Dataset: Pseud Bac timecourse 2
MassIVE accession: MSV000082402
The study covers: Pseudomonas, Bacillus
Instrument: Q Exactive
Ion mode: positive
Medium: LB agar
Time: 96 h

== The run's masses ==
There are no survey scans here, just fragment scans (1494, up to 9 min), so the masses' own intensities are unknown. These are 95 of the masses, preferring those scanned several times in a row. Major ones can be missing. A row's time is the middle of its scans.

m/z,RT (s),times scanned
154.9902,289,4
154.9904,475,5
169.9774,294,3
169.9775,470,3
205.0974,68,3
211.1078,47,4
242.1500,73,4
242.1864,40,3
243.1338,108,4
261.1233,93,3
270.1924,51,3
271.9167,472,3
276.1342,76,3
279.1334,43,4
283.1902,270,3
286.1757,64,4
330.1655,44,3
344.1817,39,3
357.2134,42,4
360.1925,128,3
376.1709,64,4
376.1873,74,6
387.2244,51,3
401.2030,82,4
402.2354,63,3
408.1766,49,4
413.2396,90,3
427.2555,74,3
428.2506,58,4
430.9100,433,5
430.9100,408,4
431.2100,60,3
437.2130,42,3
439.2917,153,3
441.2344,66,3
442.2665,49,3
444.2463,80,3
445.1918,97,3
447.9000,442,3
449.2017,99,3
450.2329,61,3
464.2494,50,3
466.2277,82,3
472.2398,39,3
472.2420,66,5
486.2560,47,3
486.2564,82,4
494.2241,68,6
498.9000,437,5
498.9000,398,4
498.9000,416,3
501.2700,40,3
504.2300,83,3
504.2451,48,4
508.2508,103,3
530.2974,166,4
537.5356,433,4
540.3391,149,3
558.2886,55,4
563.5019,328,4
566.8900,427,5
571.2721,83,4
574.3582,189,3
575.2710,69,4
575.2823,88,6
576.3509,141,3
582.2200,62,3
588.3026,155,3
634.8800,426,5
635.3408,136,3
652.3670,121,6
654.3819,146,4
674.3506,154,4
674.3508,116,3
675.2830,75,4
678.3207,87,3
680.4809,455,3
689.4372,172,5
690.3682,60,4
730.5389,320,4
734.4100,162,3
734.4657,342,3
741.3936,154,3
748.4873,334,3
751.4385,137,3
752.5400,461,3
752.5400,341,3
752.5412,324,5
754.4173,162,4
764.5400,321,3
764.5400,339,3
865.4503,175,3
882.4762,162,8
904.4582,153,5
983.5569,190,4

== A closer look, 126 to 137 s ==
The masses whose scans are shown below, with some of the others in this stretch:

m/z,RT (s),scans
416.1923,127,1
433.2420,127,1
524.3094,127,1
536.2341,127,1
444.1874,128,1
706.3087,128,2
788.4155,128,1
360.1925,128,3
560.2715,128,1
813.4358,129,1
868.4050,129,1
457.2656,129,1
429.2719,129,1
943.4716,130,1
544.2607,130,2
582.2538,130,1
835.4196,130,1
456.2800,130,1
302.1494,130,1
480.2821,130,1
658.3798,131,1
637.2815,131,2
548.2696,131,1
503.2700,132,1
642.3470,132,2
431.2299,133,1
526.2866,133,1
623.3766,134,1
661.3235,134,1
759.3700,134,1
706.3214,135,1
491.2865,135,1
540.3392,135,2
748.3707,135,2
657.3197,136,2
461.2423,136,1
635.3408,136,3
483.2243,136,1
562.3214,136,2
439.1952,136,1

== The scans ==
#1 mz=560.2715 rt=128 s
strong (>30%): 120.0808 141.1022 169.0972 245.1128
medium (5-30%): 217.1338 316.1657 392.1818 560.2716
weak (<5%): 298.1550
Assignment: Likely CC(N)C(=O)N1CCCC1C(=O)NC(Cc1ccccc1)C(=O)N1CCCC1C(=O)NC(CCC(=O)O)C(=O)O or a close isomer (C27H37N5O8, [M+H]+). Confidence 0.77. Likely class: Polypeptides.
Assigned peaks: 120.0808 C8H10N+ | 141.1022 C7H13N2O+ | 169.0972 C8H13N2O2+ | 217.1338 C13H17N2O+ | 245.1128 C10H17N2O5+ | 316.1657 C17H22N3O3+ | 392.1818 C19H26N3O6+ | 560.2716 C27H38N5O8+ (precursor)

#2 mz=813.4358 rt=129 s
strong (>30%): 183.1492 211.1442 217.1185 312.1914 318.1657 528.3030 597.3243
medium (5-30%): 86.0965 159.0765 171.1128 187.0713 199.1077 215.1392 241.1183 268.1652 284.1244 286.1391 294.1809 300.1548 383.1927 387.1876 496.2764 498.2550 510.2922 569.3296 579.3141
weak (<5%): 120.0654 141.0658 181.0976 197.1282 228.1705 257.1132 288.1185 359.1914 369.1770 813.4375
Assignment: C36H61N8O13+; most likely C36H60N8O13 as [M+H]+. No structure assigned. Confidence 0.96.
Assigned peaks: 86.0965 C5H12N+ | 159.0765 C6H11N2O3+ | 171.1128 C8H15N2O2+ | 183.1492 C10H19N2O+ | 187.0713 C7H11N2O4+ | 197.1282 C10H17N2O2+ | 199.1077 C9H15N2O3+ | 211.1442 C11H19N2O2+ | 215.1392 C10H19N2O3+ | 217.1185 C9H17N2O4+ | 228.1705 C11H22N3O2+ | 241.1183 C11H17N2O4+ | 268.1652 C13H22N3O3+ | 286.1391 C12H20N3O5+ | 288.1185 C11H18N3O6+ | 294.1809 C15H24N3O3+ | 300.1548 C13H22N3O5+ | 312.1914 C15H26N3O4+ | 318.1657 C13H24N3O6+ | 813.4375 C36H61N8O13+ (precursor)

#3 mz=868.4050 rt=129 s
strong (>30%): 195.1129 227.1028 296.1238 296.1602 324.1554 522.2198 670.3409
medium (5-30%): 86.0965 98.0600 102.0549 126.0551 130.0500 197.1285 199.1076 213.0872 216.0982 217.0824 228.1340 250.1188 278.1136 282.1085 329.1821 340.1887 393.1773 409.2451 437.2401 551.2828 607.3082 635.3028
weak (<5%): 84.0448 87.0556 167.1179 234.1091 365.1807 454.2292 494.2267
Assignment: C37H58N9O15+; most likely C37H57N9O15 as [M+H]+. No structure assigned. Confidence 0.81.
Assigned peaks: 84.0448 C4H6NO+ | 86.0965 C5H12N+ | 98.0600 C5H8NO+ | 102.0549 C4H8NO2+ | 126.0551 C6H8NO2+ | 130.0500 C5H8NO3+ | 167.1179 C9H15N2O+ | 195.1129 C10H15N2O2+ | 197.1285 C10H17N2O2+ | 199.1076 C9H15N2O3+ | 213.0872 C9H13N2O4+ | 216.0982 C8H14N3O4+ | 217.0824 C8H13N2O5+ | 227.1028 C10H15N2O4+ | 228.1340 C10H18N3O3+ | 250.1188 C12H16N3O3+ | 278.1136 C13H16N3O4+ | 282.1085 C12H16N3O5+ | 296.1238 C13H18N3O5+ | 296.1602 C14H22N3O4+ | 324.1554 C15H22N3O5+ | 340.1887 C17H22N7O+

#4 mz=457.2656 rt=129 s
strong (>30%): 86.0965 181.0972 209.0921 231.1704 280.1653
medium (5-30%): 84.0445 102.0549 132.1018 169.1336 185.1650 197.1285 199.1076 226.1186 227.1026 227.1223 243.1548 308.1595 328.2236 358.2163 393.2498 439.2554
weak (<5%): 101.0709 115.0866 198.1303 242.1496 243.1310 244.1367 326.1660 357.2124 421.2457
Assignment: C21H37N4O7+; most likely C21H36N4O7 as [M+H]+. No structure assigned. Confidence 0.99. Likely class: Polypeptides.
Assigned peaks: 84.0445 C4H6NO+ | 86.0965 C5H12N+ | 101.0709 C4H9N2O+ | 102.0549 C4H8NO2+ | 115.0866 C5H11N2O+ | 132.1018 C6H14NO2+ | 169.1336 C9H17N2O+ | 181.0972 C9H13N2O2+ | 185.1650 C10H21N2O+ | 197.1285 C10H17N2O2+ | 199.1076 C9H15N2O3+ | 209.0921 C10H13N2O3+ | 226.1186 C10H16N3O3+ | 227.1026 C10H15N2O4+ | 231.1704 C11H23N2O3+ | 242.1496 C11H20N3O3+ | 280.1653 C14H22N3O3+ | 308.1595 C15H22N3O4+ | 328.2236 C16H30N3O4+ | 357.2124 C16H29N4O5+ | 393.2498 C20H33N4O4+ | 421.2457 C21H33N4O5+ | 439.2554 C21H35N4O6+
Possible structures for C21H36N4O7 [M+H]+ (probability): CC(C)CC(NC(=O)C(NC(=O)C1CCCN1C(=O)C(N)CCC(=O)O)C(C)C)C(=O)O (in silico) 6% | CCC(C)C(NC(=O)C(NC(=O)C1CCCN1C(=O)C(N)CCC(=O)O)C(C)C)C(=O)O (in silico) 5% | something else 89%

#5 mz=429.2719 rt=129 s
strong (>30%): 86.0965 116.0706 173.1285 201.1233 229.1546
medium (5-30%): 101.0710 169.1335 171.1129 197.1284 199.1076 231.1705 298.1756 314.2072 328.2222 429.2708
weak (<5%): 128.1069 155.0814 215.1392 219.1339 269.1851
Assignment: C20H37N4O6+; most likely C20H36N4O6 as [M+H]+. No structure assigned. Confidence 0.81.
Assigned peaks: 86.0965 C5H12N+ | 101.0710 C4H9N2O+ | 116.0706 C5H10NO2+ | 155.0814 C7H11N2O2+ | 169.1335 C9H17N2O+ | 171.1129 C8H15N2O2+ | 173.1285 C8H17N2O2+ | 197.1284 C10H17N2O2+ | 199.1076 C9H15N2O3+ | 201.1233 C9H17N2O3+ | 215.1392 C10H19N2O3+ | 229.1546 C11H21N2O3+ | 231.1705 C11H23N2O3+ | 298.1756 C14H24N3O4+ | 314.2072 C15H28N3O4+ | 328.2222 C16H30N3O4+ | 429.2708 C20H37N4O6+ (precursor)

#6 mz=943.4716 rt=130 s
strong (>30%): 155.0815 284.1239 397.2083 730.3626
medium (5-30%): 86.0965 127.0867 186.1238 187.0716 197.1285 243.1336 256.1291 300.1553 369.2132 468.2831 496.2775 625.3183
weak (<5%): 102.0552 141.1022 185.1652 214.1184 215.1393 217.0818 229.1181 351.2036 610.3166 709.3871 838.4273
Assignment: Best ion formula, uncertain: C40H67N10O16+. This scan alone may not settle the call. Confidence 0.72.
Assigned peaks: 86.0965 C5H12N+ | 102.0552 C4H8NO2+ | 127.0867 C6H11N2O+ | 155.0815 C7H11N2O2+ | 185.1652 C10H21N2O+ | 186.1238 C8H16N3O2+ | 187.0716 C7H11N2O4+ | 197.1285 C10H17N2O2+ | 214.1184 C9H16N3O3+ | 243.1336 C11H19N2O4+ | 256.1291 C11H18N3O4+ | 284.1239 C12H18N3O5+ | 300.1553 C13H22N3O5+

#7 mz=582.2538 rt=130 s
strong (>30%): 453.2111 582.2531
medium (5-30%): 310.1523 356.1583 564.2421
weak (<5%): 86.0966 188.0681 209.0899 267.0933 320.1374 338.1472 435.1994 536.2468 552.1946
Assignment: Comes out with scan 1, and the two masses fit one molecule, C27H37N5O8, as [M+H]+ there and [M+Na]+ here. Likely CC(N)C(=O)N1CCCC1C(=O)NC(Cc1ccccc1)C(=O)N1CCCC1C(=O)NC(CCC(=O)O)C(=O)O or a close isomer (C27H37N5O8, [M+Na]+). Confidence 0.74.
Assigned peaks: 188.0681 C9H11NNaO2+ | 209.0899 C8H14N2NaO3+ | 267.0933 C7H15N4O7+ | 320.1374 C17H19N3NaO2+ | 356.1583 C17H23N3NaO4+ | 453.2111 C22H30N4NaO5+ | 536.2468 C26H35N5NaO6+ | 564.2421 C27H35N5NaO7+ | 582.2531 C27H37N5NaO8+ (precursor)

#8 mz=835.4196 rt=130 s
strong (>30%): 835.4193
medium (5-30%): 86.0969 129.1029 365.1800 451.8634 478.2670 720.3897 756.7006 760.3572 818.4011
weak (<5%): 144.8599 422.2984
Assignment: Appears at about the same time as scan 2, and together they fit one molecule, C36H60N8O13, as [M+H]+ there and [M+Na]+ here. The ion is then C36H60N8NaO13+.
Assigned peaks: 86.0969 C5H12N+ | 129.1029 C6H13N2O+ | 720.3897 C32H55N7NaO10+ | 835.4193 C36H60N8NaO13+ (precursor)

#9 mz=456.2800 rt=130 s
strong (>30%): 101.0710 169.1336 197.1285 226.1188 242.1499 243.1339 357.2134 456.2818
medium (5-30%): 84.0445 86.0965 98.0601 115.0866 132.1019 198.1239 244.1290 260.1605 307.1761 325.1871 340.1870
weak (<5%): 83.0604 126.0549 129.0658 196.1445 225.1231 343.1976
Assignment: C21H38N5O6+; most likely C21H37N5O6 as [M+H]+. No structure assigned. Confidence 1.00.
Assigned peaks: 84.0445 C4H6NO+ | 86.0965 C5H12N+ | 98.0601 C5H8NO+ | 101.0710 C4H9N2O+ | 115.0866 C5H11N2O+ | 129.0658 C5H9N2O2+ | 132.1019 C6H14NO2+ | 169.1336 C9H17N2O+ | 197.1285 C10H17N2O2+ | 198.1239 C9H16N3O2+ | 226.1188 C10H16N3O3+ | 242.1499 C11H20N3O3+ | 243.1339 C11H19N2O4+ | 244.1290 C10H18N3O4+ | 260.1605 C11H22N3O4+ | 307.1761 C15H23N4O3+ | 325.1871 C15H25N4O4+ | 340.1870 C16H26N3O5+ | 343.1976 C15H27N4O5+ | 357.2134 C16H29N4O5+ | 456.2818 C21H38N5O6+ (precursor)
Possible structures for C21H37N5O6 [M+H]+ (probability): CC(C)CC(NC(=O)C(CCC(N)=O)NC(=O)C1CCCN1C(=O)C(N)C(C)C)C(=O)O (in silico) 15% | CCC(C)C(NC(=O)C(CCC(N)=O)NC(=O)C1CCCN1C(=O)C(N)C(C)C)C(=O)O (in silico) 5% | something else 80%

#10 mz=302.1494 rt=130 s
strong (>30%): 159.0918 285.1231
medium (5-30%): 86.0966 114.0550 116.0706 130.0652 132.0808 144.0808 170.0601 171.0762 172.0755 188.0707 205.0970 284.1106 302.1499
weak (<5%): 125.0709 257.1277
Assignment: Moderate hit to trp-pro, N1(C(=O)C(N)Cc2c[nH]c3ccccc23)CCCC1C(=O)O; C16H19N3O3 as [M+H]+. The formula is firmer than the structure. (Organic acids and derivatives > Carboxylic acids and derivatives).
Assigned peaks: 132.0808 C9H10N+ | 144.0808 C10H10N+ | 159.0918 C10H11N2+ | 170.0601 C11H8NO+ | 257.1277 C15H17N2O2+ | 285.1231 C16H17N2O3+ | 302.1499 C16H20N3O3+ (precursor)

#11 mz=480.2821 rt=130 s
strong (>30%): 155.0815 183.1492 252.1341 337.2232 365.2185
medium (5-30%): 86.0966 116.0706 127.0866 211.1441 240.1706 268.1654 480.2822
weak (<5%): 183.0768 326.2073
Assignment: Tentatively CCC(C)C(NC(=O)C1CCCN1C(=O)CNC(=O)C1CCCN1)C(=O)N1CCCC1C(=O)O or a related isomer (C23H37N5O6, [M+H]+). Confidence 0.57. Likely class: Polypeptides.
Assigned peaks: 86.0966 C5H12N+ | 116.0706 C5H10NO2+ | 127.0866 C6H11N2O+ | 155.0815 C7H11N2O2+ | 183.1492 C10H19N2O+ | 211.1441 C11H19N2O2+ | 240.1706 C12H22N3O2+ | 252.1341 C12H18N3O3+ | 268.1654 C13H22N3O3+ | 337.2232 C17H29N4O3+ | 365.2185 C18H29N4O4+ | 480.2822 C23H38N5O6+ (precursor)

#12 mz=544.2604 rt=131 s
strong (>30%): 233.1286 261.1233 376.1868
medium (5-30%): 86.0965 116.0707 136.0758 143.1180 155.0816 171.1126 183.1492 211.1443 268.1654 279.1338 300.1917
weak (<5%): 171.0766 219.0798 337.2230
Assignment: Best ion formula, uncertain: C23H38N5O10+. This scan alone may not settle the call. Confidence 0.75.
Assigned peaks: 86.0965 C5H12N+ | 116.0707 C5H10NO2+ | 136.0758 C8H10NO+ | 143.1180 C7H15N2O+ | 155.0816 C7H11N2O2+ | 171.1126 C8H15N2O2+ | 183.1492 C10H19N2O+ | 211.1443 C11H19N2O2+ | 233.1286 C13H17N2O2+ | 261.1233 C14H17N2O3+ | 268.1654 C13H22N3O3+ | 279.1338 C14H19N2O4+ | 300.1917 C14H26N3O4+ | 376.1868 C19H26N3O5+

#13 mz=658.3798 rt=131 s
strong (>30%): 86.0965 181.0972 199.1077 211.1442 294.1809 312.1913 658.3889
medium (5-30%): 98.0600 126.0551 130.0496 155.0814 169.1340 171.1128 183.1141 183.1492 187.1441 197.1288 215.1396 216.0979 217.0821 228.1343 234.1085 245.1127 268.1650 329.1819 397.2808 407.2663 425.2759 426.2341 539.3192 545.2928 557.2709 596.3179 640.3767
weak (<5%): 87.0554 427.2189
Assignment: Small ions: 171.1128 C8H15N2O2+, 169.1340 C9H17N2O+, 155.0814 C7H11N2O2+, 130.0496 C5H8NO3+, 126.0551 C6H8NO2+, 98.0600 C5H8NO+, 87.0554 C3H7N2O+, 86.0965 C5H12N+. Often a marker: 86.0965 (leucine or isoleucine immonium); isomers are possible.

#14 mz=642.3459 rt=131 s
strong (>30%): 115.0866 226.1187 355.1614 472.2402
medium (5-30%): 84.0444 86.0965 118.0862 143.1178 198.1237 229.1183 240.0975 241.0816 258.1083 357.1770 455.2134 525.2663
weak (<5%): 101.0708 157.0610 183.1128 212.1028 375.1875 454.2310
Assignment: C28H48N7O10+; most likely C28H47N7O10 as [M+H]+. No structure assigned. Confidence 1.00. Likely class: Polypeptides.
Assigned peaks: 84.0444 C4H6NO+ | 86.0965 C5H12N+ | 115.0866 C5H11N2O+ | 118.0862 C5H12NO2+ | 143.1178 C7H15N2O+ | 198.1237 C9H16N3O2+ | 212.1028 C9H14N3O3+ | 226.1187 C10H16N3O3+ | 229.1183 C10H17N2O4+ | 240.0975 C10H14N3O4+ | 241.0816 C10H13N2O5+ | 258.1083 C10H16N3O5+ | 455.2134 C20H31N4O8+ | 472.2402 C20H34N5O8+ | 525.2663 C23H37N6O8+
Possible structures for C28H47N7O10 [M+H]+ (probability): CCC(C)C(NC(=O)CN)C(=O)N1CCCC1C(=O)NC(CCC(N)=O)C(=O)NC(CCC(=O)O)C(=O)NC(C(=O)O)C(C)C (in silico) 10% | something else 90%

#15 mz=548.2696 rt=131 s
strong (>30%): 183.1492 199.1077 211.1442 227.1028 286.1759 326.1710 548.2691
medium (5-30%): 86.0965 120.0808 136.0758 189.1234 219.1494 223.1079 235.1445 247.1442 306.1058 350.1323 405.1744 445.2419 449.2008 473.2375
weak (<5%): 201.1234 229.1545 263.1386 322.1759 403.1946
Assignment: Ion formula C24H39N5NaO8+; adduct and structure open. This ion alone may not settle the call. Confidence 0.90.
Assigned peaks: 86.0965 C5H12N+ | 120.0808 C8H10N+ | 136.0758 C8H10NO+ | 183.1492 C10H19N2O+ | 189.1234 C8H17N2O3+ | 199.1077 C9H15N2O3+ | 201.1234 C9H17N2O3+ | 211.1442 C11H19N2O2+ | 219.1494 C13H19N2O+ | 223.1079 C11H15N2O3+ | 227.1028 C10H15N2O4+ | 235.1445 C13H19N2O2+ | 247.1442 C14H19N2O2+ | 263.1386 C14H19N2O3+ | 286.1759 C13H24N3O4+ | 322.1759 C16H24N3O4+ | 326.1710 C15H24N3O5+ | 405.1744 C17H26N4NaO6+ | 445.2419 C21H34N4NaO5+ | 449.2008 C19H30N4NaO7+ | 473.2375 C22H34N4NaO6+ | 548.2691 C24H39N5NaO8+ (precursor)

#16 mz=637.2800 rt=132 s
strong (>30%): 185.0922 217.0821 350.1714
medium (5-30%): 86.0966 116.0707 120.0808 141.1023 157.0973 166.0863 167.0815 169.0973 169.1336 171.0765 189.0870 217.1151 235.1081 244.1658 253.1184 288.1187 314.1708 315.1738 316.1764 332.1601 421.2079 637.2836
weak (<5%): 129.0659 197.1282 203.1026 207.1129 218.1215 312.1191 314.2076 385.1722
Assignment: C28H41N6O11+; most likely C28H40N6O11 as [M+H]+. No structure assigned. Confidence 0.97. Likely class: Polypeptides.
Assigned peaks: 86.0966 C5H12N+ | 116.0707 C5H10NO2+ | 120.0808 C8H10N+ | 141.1023 C7H13N2O+ | 157.0973 C7H13N2O2+ | 166.0863 C9H12NO2+ | 167.0815 C8H11N2O2+ | 169.0973 C8H13N2O2+ | 169.1336 C9H17N2O+ | 171.0765 C7H11N2O3+ | 185.0922 C8H13N2O3+ | 189.0870 C7H13N2O4+ | 217.0821 C8H13N2O5+ | 235.1081 C12H15N2O3+ | 244.1658 C11H22N3O3+ | 253.1184 C12H17N2O4+ | 288.1187 C11H18N3O6+ | 314.1708 C14H24N3O5+ | 314.2076 C15H28N3O4+ | 315.1738 C23H23O+ | 332.1601 C17H22N3O4+ | 350.1714 C17H24N3O5+ | 637.2836 C28H41N6O11+ (precursor)
Possible structures for C28H40N6O11 [M+H]+ (probability): CC(NC(=O)C(CC(=O)O)NC(=O)C(N)C(C)O)C(=O)N1CCCC1C(=O)NC(CO)C(=O)NC(Cc1ccccc1)C(=O)O (in silico) 10% | something else 90%

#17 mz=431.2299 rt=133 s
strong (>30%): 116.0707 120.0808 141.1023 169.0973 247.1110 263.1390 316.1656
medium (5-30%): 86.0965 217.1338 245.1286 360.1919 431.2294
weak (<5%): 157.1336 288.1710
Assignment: C22H31N4O5+; most likely C22H30N4O5 as [M+H]+. No structure assigned. Confidence 0.98. Likely class: Polypeptides.
Assigned peaks: 86.0965 C5H12N+ | 116.0707 C5H10NO2+ | 120.0808 C8H10N+ | 141.1023 C7H13N2O+ | 169.0973 C8H13N2O2+ | 217.1338 C13H17N2O+ | 245.1286 C14H17N2O2+ | 263.1390 C14H19N2O3+ | 316.1656 C17H22N3O3+ | 360.1919 C19H26N3O4+ | 431.2294 C22H31N4O5+ (precursor)
Possible structures for C22H30N4O5 [M+H]+ (probability): CC(N)C(=O)N1CCCC1C(=O)NC(Cc1ccccc1)C(=O)N1CCCC1C(=O)O (in silico) 22% | something else 78%

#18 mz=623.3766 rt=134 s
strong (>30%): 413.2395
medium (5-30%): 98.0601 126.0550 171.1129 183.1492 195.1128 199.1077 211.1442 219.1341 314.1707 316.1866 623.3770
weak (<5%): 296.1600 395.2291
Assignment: C30H51N6O8+; most likely C30H50N6O8 as [M+H]+. No structure assigned. Confidence 0.99. Likely class: Polypeptides.
Assigned peaks: 98.0601 C5H8NO+ | 126.0550 C6H8NO2+ | 171.1129 C8H15N2O2+ | 183.1492 C10H19N2O+ | 195.1128 C10H15N2O2+ | 199.1077 C9H15N2O3+ | 211.1442 C11H19N2O2+ | 219.1341 C9H19N2O4+ | 314.1707 C14H24N3O5+ | 316.1866 C14H26N3O5+ | 413.2395 C19H33N4O6+ | 623.3770 C30H51N6O8+ (precursor)
Possible structures for C30H50N6O8 [M+H]+ (probability): CCC(C)C(NC(=O)C1CCCN1)C(=O)N1CCCC1C(=O)N1CCCC1C(=O)NC(C(=O)NC(C(=O)O)C(C)C)C(C)O (in silico) 18% | something else 82%

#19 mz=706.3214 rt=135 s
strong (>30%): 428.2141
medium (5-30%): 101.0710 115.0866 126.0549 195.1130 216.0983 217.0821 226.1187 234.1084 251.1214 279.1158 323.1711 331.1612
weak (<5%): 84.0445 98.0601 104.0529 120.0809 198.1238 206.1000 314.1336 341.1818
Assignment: C32H48N7O9S+; most likely C32H47N7O9S as [M+H]+. No structure assigned. Confidence 0.95. Likely class: Polypeptides.
Assigned peaks: 98.0601 C5H8NO+ | 101.0710 C4H9N2O+ | 104.0529 C4H10NS+ | 115.0866 C5H11N2O+ | 126.0549 C6H8NO2+ | 195.1130 C10H15N2O2+ | 198.1238 C9H16N3O2+ | 216.0983 C8H14N3O4+ | 217.0821 C8H13N2O5+ | 226.1187 C10H16N3O3+ | 234.1084 C8H16N3O5+ | 251.1214 C13H19N2OS+ | 331.1612 C13H23N4O6+ | 428.2141 C18H30N5O7+
Possible structures for C32H47N7O9S [M+H]+ (probability): CSCCC(N)C(=O)NC(Cc1ccccc1)C(=O)N1CCCC1C(=O)N1CCCC1C(=O)NC(CCC(N)=O)C(=O)NC(CO)C(=O)O (in silico) 19% | something else 81%

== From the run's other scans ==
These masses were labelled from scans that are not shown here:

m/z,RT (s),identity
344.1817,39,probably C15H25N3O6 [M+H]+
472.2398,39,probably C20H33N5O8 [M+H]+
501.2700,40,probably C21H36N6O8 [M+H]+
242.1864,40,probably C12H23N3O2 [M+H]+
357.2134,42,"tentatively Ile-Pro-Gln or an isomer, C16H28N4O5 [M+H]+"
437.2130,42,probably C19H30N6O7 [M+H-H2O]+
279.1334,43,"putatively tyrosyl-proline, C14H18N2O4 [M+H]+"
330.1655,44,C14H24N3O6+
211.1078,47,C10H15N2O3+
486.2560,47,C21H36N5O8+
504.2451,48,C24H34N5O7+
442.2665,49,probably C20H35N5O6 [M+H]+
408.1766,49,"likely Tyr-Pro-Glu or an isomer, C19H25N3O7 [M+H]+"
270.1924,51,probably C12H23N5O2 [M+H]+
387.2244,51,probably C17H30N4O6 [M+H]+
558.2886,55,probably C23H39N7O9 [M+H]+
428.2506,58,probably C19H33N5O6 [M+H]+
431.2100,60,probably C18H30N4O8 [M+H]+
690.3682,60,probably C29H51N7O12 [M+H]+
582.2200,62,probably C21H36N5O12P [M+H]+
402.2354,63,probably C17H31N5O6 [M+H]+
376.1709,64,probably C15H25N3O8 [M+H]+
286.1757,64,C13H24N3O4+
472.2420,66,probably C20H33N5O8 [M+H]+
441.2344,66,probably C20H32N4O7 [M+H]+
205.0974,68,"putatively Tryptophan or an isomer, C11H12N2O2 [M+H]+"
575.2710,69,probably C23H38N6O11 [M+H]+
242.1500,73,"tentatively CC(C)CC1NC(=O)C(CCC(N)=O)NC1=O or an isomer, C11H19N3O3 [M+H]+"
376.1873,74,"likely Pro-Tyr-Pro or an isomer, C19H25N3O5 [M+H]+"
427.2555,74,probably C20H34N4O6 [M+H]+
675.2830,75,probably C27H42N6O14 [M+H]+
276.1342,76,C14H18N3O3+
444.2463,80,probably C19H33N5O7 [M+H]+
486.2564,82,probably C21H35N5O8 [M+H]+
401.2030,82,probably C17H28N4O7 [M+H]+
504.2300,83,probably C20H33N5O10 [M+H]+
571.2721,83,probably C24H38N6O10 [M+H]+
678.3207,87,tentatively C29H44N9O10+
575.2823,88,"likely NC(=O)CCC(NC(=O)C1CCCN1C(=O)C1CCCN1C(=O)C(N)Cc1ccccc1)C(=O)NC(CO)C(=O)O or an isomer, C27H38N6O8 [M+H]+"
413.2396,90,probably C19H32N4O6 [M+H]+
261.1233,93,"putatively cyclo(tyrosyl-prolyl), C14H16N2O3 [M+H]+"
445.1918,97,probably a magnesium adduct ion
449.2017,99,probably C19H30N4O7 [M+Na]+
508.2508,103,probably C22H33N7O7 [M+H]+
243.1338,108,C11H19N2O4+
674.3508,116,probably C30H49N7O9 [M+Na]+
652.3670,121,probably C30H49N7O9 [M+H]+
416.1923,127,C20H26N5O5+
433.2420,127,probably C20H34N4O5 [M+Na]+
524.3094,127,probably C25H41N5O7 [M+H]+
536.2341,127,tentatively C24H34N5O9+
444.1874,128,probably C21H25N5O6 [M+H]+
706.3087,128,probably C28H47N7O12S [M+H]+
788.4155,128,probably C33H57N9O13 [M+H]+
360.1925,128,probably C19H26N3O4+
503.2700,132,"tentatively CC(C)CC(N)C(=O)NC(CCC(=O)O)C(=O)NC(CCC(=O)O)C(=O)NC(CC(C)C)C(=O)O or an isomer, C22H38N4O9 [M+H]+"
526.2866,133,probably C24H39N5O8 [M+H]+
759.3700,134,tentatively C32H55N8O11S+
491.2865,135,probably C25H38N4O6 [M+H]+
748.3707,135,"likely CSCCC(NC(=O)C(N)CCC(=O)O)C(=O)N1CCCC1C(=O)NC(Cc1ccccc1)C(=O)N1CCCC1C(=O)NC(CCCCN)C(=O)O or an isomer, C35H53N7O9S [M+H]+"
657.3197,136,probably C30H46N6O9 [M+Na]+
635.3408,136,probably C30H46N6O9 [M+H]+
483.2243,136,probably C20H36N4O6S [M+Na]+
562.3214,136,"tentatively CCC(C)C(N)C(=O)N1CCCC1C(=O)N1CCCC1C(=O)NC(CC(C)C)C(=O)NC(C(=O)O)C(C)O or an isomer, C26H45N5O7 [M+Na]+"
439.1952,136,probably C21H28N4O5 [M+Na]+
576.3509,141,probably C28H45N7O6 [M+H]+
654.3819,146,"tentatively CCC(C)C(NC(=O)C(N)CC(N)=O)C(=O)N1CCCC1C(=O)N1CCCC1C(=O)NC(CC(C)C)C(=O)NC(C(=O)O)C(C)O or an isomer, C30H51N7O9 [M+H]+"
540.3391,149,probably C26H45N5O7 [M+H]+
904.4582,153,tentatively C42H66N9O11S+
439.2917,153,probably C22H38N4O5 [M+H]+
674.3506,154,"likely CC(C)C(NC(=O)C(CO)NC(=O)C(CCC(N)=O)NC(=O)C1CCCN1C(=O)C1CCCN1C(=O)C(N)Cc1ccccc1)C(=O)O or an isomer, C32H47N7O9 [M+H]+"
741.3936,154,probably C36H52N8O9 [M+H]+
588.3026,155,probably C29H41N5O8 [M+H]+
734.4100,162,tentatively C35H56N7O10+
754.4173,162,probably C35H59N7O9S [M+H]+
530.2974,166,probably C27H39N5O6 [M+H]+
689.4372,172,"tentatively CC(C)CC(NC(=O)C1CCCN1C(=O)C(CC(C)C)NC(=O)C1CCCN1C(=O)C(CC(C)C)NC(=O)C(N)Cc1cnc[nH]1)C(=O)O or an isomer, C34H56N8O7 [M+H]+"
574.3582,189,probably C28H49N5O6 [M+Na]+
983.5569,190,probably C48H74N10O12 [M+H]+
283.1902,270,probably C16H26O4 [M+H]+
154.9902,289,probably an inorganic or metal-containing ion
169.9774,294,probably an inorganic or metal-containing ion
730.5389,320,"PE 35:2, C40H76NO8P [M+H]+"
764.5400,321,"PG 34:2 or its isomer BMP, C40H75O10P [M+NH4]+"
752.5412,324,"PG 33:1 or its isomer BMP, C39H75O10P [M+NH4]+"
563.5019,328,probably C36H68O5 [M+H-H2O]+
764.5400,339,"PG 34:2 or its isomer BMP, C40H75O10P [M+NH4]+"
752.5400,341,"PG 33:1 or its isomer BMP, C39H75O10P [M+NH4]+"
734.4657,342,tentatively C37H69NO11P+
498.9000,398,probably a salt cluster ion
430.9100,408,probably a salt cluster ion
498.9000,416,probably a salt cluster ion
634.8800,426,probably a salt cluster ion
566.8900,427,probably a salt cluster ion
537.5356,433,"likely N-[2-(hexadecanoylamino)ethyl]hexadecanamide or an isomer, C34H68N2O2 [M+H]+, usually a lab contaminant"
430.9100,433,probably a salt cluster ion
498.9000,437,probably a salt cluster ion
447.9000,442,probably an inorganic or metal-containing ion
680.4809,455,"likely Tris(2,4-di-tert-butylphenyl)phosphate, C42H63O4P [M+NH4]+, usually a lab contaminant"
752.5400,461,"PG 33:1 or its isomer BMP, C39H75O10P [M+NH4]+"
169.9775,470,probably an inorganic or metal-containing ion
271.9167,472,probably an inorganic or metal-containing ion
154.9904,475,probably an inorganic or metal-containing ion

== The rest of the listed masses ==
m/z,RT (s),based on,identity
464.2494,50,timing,probably [M+Na]+ of the molecule that gives 442.2665 (C20H35N5O6)
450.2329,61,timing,probably [M+Na]+ of the molecule that gives 428.2506 (C19H33N5O6)
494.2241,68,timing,probably [M+Na]+ of the molecule that gives 472.2420 (C20H33N5O8)
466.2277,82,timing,probably [M+Na]+ of the molecule that gives 444.2463 (C19H33N5O7)
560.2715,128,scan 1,"likely CC(N)C(=O)N1CCCC1C(=O)NC(Cc1ccccc1)C(=O)N1CCCC1C(=O)NC(CCC(=O)O)C(=O)O or an isomer, C27H37N5O8 [M+H]+"
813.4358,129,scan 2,probably C36H60N8O13 [M+H]+
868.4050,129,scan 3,probably C37H57N9O15 [M+H]+
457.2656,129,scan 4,probably C21H36N4O7 [M+H]+
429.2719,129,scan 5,probably C20H36N4O6 [M+H]+
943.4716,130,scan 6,tentatively C40H67N10O16+
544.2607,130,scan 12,tentatively C23H38N5O10+
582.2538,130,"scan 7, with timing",probably [M+Na]+ of the molecule that gives 560.2715 (C27H37N5O8)
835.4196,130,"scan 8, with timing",probably [M+Na]+ of the molecule that gives 813.4358 (C36H60N8O13)
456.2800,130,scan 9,probably C21H37N5O6 [M+H]+
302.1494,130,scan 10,"tentatively trp-pro or an isomer, C16H19N3O3 [M+H]+"
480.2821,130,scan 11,"tentatively CCC(C)C(NC(=O)C1CCCN1C(=O)CNC(=O)C1CCCN1)C(=O)N1CCCC1C(=O)O or an isomer, C23H37N5O6 [M+H]+"
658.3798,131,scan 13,not assigned
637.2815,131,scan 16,probably C28H40N6O11 [M+H]+
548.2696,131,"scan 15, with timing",probably [M+Na]+ of the molecule that gives 526.2866 (C24H39N5O8)
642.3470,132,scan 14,probably C28H47N7O10 [M+H]+
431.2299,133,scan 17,probably C22H30N4O5 [M+H]+
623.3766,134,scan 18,probably C30H50N6O8 [M+H]+
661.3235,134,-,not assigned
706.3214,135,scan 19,probably C32H47N7O9S [M+H]+
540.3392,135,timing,probably [M+H]+ of the molecule that gives 562.3214 (C26H45N5O7)
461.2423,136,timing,probably [M+H]+ of the molecule that gives 483.2243 (C20H36N4O6S)
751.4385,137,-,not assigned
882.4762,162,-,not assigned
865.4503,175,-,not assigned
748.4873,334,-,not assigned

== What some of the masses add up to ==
- At 49 s, 2 masses probably come from one molecule, C20H35N5O6: 442.2665 [M+H]+ and 464.2494 [M+Na]+.
- At 58 s, 2 masses probably come from one molecule, C19H33N5O6: 428.2506 [M+H]+ and 450.2329 [M+Na]+.
- At 66 s, 2 masses probably come from one molecule, C20H33N5O8: 472.2420 [M+H]+ and 494.2241 [M+Na]+.
- At 80 s, 2 masses probably come from one molecule, C19H33N5O7: 444.2463 [M+H]+ and 466.2277 [M+Na]+.
- At 128 s, 2 masses probably come from one molecule, likely CC(N)C(=O)N1CCCC1C(=O)NC(Cc1ccccc1)C(=O)N1CCCC1C(=O)NC(CCC(=O)O)C(=O)O or an isomer (C27H37N5O8): 560.2715 [M+H]+ and 582.2538 [M+Na]+.
- At 129 s, 2 masses probably come from one molecule, C36H60N8O13: 813.4358 [M+H]+ and 835.4196 [M+Na]+.
- At 133 s, 2 masses probably come from one molecule, C24H39N5O8: 526.2866 [M+H]+ and 548.2696 [M+Na]+.
- At 136 s, 2 masses probably come from one molecule, C20H36N4O6S: 483.2243 [M+Na]+ and 461.2423 [M+H]+.
- At 136 s, 2 masses probably come from one molecule, tentatively CCC(C)C(N)C(=O)N1CCCC1C(=O)N1CCCC1C(=O)NC(CC(C)C)C(=O)NC(C(=O)O)C(C)O or an isomer (C26H45N5O7): 562.3214 [M+Na]+ and 540.3392 [M+H]+.